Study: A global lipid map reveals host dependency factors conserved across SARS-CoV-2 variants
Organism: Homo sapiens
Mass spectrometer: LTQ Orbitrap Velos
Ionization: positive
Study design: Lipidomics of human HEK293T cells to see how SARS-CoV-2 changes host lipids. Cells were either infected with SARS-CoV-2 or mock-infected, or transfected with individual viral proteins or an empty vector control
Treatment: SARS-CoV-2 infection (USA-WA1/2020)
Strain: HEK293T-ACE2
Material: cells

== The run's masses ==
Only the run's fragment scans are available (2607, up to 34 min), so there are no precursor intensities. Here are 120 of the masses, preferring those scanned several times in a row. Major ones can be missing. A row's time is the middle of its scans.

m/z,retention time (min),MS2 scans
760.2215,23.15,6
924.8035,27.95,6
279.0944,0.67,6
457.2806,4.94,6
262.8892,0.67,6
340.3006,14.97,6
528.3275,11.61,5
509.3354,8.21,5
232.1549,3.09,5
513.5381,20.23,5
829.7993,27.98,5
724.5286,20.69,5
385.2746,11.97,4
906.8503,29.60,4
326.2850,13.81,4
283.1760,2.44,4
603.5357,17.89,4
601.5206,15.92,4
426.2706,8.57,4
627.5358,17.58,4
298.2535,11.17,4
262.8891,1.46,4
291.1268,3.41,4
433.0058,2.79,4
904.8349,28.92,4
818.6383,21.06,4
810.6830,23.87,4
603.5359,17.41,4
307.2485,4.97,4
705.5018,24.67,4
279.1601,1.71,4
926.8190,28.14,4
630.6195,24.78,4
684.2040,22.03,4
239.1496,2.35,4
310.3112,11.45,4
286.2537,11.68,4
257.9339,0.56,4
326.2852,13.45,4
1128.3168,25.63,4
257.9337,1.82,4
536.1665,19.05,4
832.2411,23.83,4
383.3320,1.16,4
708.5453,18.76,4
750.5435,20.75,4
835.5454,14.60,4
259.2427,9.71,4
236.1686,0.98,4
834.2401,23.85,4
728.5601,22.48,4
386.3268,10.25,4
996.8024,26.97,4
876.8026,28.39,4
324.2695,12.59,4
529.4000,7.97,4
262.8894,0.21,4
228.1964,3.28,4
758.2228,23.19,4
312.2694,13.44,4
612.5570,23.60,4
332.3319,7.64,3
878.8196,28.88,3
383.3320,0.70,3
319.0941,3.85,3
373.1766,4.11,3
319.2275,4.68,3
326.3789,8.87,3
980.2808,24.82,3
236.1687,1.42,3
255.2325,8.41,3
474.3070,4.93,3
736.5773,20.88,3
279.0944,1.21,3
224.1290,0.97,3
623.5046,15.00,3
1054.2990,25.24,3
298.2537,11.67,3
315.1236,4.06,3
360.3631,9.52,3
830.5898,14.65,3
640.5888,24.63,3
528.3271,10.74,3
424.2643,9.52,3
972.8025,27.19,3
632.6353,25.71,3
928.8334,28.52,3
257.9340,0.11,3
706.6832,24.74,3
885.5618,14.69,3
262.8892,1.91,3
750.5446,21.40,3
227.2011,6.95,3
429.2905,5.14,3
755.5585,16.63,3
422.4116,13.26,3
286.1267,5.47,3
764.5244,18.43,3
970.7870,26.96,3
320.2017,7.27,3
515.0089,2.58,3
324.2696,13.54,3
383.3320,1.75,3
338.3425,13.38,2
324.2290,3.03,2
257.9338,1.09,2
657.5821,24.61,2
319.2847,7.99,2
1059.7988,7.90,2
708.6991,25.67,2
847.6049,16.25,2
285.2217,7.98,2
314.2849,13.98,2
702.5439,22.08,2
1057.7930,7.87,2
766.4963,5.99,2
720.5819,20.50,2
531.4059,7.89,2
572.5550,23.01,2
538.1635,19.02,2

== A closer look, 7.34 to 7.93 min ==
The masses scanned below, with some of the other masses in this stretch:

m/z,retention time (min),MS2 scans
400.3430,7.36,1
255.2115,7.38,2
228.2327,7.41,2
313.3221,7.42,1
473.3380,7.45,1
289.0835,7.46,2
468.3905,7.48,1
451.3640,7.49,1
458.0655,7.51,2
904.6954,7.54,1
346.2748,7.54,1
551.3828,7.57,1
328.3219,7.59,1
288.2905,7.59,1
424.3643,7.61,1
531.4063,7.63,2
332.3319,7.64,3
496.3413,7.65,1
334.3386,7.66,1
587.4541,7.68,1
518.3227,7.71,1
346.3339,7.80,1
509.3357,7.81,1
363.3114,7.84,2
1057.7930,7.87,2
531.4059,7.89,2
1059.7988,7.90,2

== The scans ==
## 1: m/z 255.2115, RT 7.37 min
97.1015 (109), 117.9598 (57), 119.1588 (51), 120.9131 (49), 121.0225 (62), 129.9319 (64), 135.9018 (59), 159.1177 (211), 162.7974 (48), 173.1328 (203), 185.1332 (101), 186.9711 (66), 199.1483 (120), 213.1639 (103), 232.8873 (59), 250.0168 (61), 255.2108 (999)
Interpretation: Ion formula probably C19H27+. (p = 0.70).
Peaks:
m/z 97.1015 C7H13+
m/z 159.1177 C12H15+ (C7H12 lost)
m/z 173.1328 C13H17+ (C6H10 lost)
m/z 185.1332 C14H17+ (C5H10 lost)
m/z 199.1483 C15H19+ (C4H8 lost)
m/z 213.1639 C16H21+ (C3H6 lost)
m/z 255.2108 C19H27+ (precursor)

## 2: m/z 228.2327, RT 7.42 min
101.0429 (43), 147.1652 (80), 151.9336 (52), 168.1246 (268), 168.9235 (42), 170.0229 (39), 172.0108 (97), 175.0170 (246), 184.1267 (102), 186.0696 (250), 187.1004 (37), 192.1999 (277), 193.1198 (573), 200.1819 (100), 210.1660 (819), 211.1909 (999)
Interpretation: Ion formula probably C14H30NO+. A better scan would help confirm this. Much of the strong signal is not assigned to this ion.

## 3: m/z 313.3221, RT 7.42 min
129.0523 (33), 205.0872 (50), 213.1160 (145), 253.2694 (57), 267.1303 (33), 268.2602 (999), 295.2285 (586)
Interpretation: Ion formula C19H41N2O+; adduct and structure open. A better scan would help confirm this. Much of the strong signal is not assigned to this ion.

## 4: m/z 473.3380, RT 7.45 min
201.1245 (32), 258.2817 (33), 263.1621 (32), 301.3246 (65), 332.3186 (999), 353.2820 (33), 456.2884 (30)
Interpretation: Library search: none. Formula candidates: C28H45N2O4+, score 0.37. Neutral losses: C2H8NO4P to 332.3186.

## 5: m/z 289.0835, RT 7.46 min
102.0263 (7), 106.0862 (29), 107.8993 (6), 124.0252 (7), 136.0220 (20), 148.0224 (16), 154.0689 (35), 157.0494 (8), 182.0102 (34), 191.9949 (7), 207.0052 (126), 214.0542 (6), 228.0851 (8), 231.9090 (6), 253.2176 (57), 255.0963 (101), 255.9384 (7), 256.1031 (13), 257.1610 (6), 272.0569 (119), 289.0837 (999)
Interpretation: Ion formula probably C15H17N2S2+. (p = 0.66).
Peaks:
m/z 124.0252 C3H10NS2+
m/z 136.0220 C7H6NS+
m/z 148.0224 C8H6NS+
m/z 154.0689 C8H12NS+
m/z 182.0102 C8H8NS2+
m/z 191.9949 C9H6NS2+ (C6H11N lost)
m/z 207.0052 C9H7N2S2+ (C6H10 lost)
m/z 228.0851 C14H14NS+ (CH3NS lost)
m/z 255.0963 C15H15N2S+ (H2S lost)
m/z 256.1031 C15H16N2S+•
m/z 272.0569 C15H14NS2+ (NH3 lost)
m/z 289.0837 C15H17N2S2+ (precursor)

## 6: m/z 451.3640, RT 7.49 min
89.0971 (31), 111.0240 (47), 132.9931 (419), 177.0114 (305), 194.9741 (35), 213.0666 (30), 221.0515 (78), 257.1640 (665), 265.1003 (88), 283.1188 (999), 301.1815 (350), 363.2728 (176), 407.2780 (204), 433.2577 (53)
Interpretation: Ion formula C24H51O7+; adduct and structure open. Another ion of the same compound would help confirm this. Much of the strong signal is not assigned to this ion.

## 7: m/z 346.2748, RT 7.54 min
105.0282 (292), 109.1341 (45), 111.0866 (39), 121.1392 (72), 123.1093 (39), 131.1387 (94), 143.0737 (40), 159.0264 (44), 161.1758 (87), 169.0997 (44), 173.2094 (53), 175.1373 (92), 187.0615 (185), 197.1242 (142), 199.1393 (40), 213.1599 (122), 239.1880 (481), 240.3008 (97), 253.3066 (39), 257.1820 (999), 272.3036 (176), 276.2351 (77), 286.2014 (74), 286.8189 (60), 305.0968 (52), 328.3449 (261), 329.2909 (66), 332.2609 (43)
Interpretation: Ion formula probably C22H36NO2+. Much of the strong signal is not assigned to this ion.

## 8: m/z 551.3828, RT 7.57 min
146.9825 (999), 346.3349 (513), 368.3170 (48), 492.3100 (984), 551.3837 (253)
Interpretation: Ion formula probably C32H52N2NaO4+. Another ion of the same compound would help confirm this. (p = 0.63).
Peaks:
m/z 346.3349 C23H42N2+•
m/z 368.3170 C22H42NO3+
m/z 492.3100 C29H43NNaO4+ (C3H9N lost)
m/z 551.3837 C32H52N2NaO4+ (precursor)

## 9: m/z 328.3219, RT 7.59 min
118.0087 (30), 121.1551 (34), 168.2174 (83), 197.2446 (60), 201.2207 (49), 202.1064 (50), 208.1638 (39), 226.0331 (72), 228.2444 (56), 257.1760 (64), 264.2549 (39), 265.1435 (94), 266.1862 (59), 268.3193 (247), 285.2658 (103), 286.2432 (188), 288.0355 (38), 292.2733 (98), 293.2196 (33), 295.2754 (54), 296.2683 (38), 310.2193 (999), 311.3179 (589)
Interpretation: Ion formula probably C20H42NO2+. Much of the strong signal is not assigned to this ion.

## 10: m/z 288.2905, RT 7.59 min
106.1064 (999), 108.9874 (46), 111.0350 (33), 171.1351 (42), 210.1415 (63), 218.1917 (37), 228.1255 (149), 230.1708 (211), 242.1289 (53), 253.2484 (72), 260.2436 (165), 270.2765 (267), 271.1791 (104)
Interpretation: Ion formula probably C17H38NO2+. Much of the strong signal is not assigned to this ion.

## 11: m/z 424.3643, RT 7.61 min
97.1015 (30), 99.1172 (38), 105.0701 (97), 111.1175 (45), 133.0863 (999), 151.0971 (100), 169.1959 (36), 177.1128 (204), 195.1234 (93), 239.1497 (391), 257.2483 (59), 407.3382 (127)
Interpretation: Likely Laureth-5, CCCCCCCCCCCCOCCOCCOCCOCCOCCO or a close isomer (C22H46O6, [M+NH4]+). (p = 0.75). Likely class: Organooxygen compounds.
Peaks:
m/z 105.0701 C8H9+
m/z 111.1175 C8H15+
m/z 151.0971 C6H15O4+
m/z 195.1234 C8H19O5+
m/z 239.1497 C10H23O6+
m/z 407.3382 C22H47O6+ (NH3 lost)

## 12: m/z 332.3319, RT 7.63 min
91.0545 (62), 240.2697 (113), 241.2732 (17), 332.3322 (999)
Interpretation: Likely Benzyl-dimethyl-tetradecylammonium, CCCCCCCCCCCCCC[N+](C)(C)Cc1ccccc1 or a close isomer (C23H42N, [M]+). (p = 0.83). Likely class: Benzene and substituted derivatives.
Peaks:
m/z 91.0545 C7H7+
m/z 240.2697 C16H34N+ (C7H8 lost)
m/z 332.3322 C23H42N+ (precursor)

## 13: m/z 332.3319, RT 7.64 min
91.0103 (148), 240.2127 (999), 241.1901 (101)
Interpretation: Ion formula probably C23H42N+. Much of the strong signal is not assigned to this ion.

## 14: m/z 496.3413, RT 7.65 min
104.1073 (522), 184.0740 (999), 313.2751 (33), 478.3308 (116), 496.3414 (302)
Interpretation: Fragments are those of a lysophosphatidylcholine. Mass fits LPC 16:0, C24H50NO7P, as [M+H]+. Branching and the place of the chain on the backbone are not determined.
Peaks:
m/z 104.1073 C5H14NO+
m/z 184.0740 C5H15NO4P+
m/z 478.3308 C24H49NO6P+ (H2O lost)
m/z 496.3414 C24H51NO7P+ (precursor)

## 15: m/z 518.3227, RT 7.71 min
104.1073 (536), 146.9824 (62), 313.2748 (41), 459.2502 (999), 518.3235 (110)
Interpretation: Appears at about the same time as scan 14, and together they fit one molecule, C24H50NO7P, as [M+H]+ there and [M+Na]+ here. Likely the lipid LPC 16:0 (C24H50NO7P, [M+Na]+). (p = 0.73).
Peaks:
m/z 104.1073 C5H14NO+
m/z 146.9824 C2H5NaO4P+
m/z 313.2748 C19H37O3+
m/z 459.2502 C21H41NaO7P+ (C3H9N lost)
m/z 518.3235 C24H50NNaO7P+ (precursor)

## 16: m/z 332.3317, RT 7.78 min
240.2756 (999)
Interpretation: Ion formula C23H42N+; adduct and structure open. Much of the strong signal is not assigned to this ion.

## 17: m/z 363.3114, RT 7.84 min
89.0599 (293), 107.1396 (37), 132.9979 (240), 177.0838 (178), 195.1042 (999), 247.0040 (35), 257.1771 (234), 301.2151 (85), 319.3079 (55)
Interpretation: Ion formula C20H43O5+; adduct and structure open. A better scan would help confirm this. Much of the strong signal is not assigned to this ion.

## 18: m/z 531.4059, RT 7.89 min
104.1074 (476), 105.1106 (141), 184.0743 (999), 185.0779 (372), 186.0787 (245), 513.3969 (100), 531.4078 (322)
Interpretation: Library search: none. No formula scored well. Neutral losses: H2O to 513.3969. Low-mass fragments fit 104.1074 C5H14NO+.

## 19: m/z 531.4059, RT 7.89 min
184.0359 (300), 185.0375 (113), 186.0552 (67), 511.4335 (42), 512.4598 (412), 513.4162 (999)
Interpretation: Ion formula probably C33H55O5+. A better scan would help confirm this. Much of the strong signal is not assigned to this ion.

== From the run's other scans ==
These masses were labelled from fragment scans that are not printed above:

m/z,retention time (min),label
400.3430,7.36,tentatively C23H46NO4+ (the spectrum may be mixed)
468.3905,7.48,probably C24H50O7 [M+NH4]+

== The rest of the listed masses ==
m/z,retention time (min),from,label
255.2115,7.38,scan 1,tentatively C19H27+
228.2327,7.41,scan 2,tentatively C14H30NO+ (the spectrum may be mixed)
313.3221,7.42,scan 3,probably C19H41N2O+ (the spectrum may be mixed)
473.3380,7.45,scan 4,unassigned
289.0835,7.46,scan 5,tentatively C15H17N2S2+
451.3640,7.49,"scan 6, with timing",probably [M+H]+ of the molecule that gives 468.3905 (C24H50O7)
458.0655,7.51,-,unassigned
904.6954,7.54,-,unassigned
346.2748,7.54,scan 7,tentatively C22H36NO2+ (the spectrum may be mixed)
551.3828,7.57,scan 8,tentatively C32H52N2NaO4+
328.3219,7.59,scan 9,tentatively C20H42NO2+ (the spectrum may be mixed)
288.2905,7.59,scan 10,tentatively C17H38NO2+ (the spectrum may be mixed)
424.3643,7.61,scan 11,"likely Laureth-5 or an isomer, C22H46O6 [M+NH4]+, usually a lab contaminant"
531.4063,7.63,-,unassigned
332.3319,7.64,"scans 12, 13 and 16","likely Benzyl-dimethyl-tetradecylammonium or an isomer, C23H42N [M]+, usually a lab contaminant"
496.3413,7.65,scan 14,"LPC 16:0, C24H50NO7P [M+H]+"
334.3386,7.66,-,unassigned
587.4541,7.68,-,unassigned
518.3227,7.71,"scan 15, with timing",probably [M+Na]+ of the molecule that gives 496.3413 (LPC 16:0)
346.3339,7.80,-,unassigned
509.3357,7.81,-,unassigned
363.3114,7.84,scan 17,probably C20H43O5+ (the spectrum may be mixed)
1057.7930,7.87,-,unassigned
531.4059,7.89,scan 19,tentatively C33H55O5+ (the spectrum may be mixed)
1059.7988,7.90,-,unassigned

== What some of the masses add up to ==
- At 7.48 min, 2 masses probably come from one molecule, C24H50O7: 468.3905 [M+NH4]+ and 451.3640 [M+H]+.
- At 7.65 min, 2 masses probably come from one molecule, LPC 16:0 (C24H50NO7P): 496.3413 [M+H]+ and 518.3227 [M+Na]+.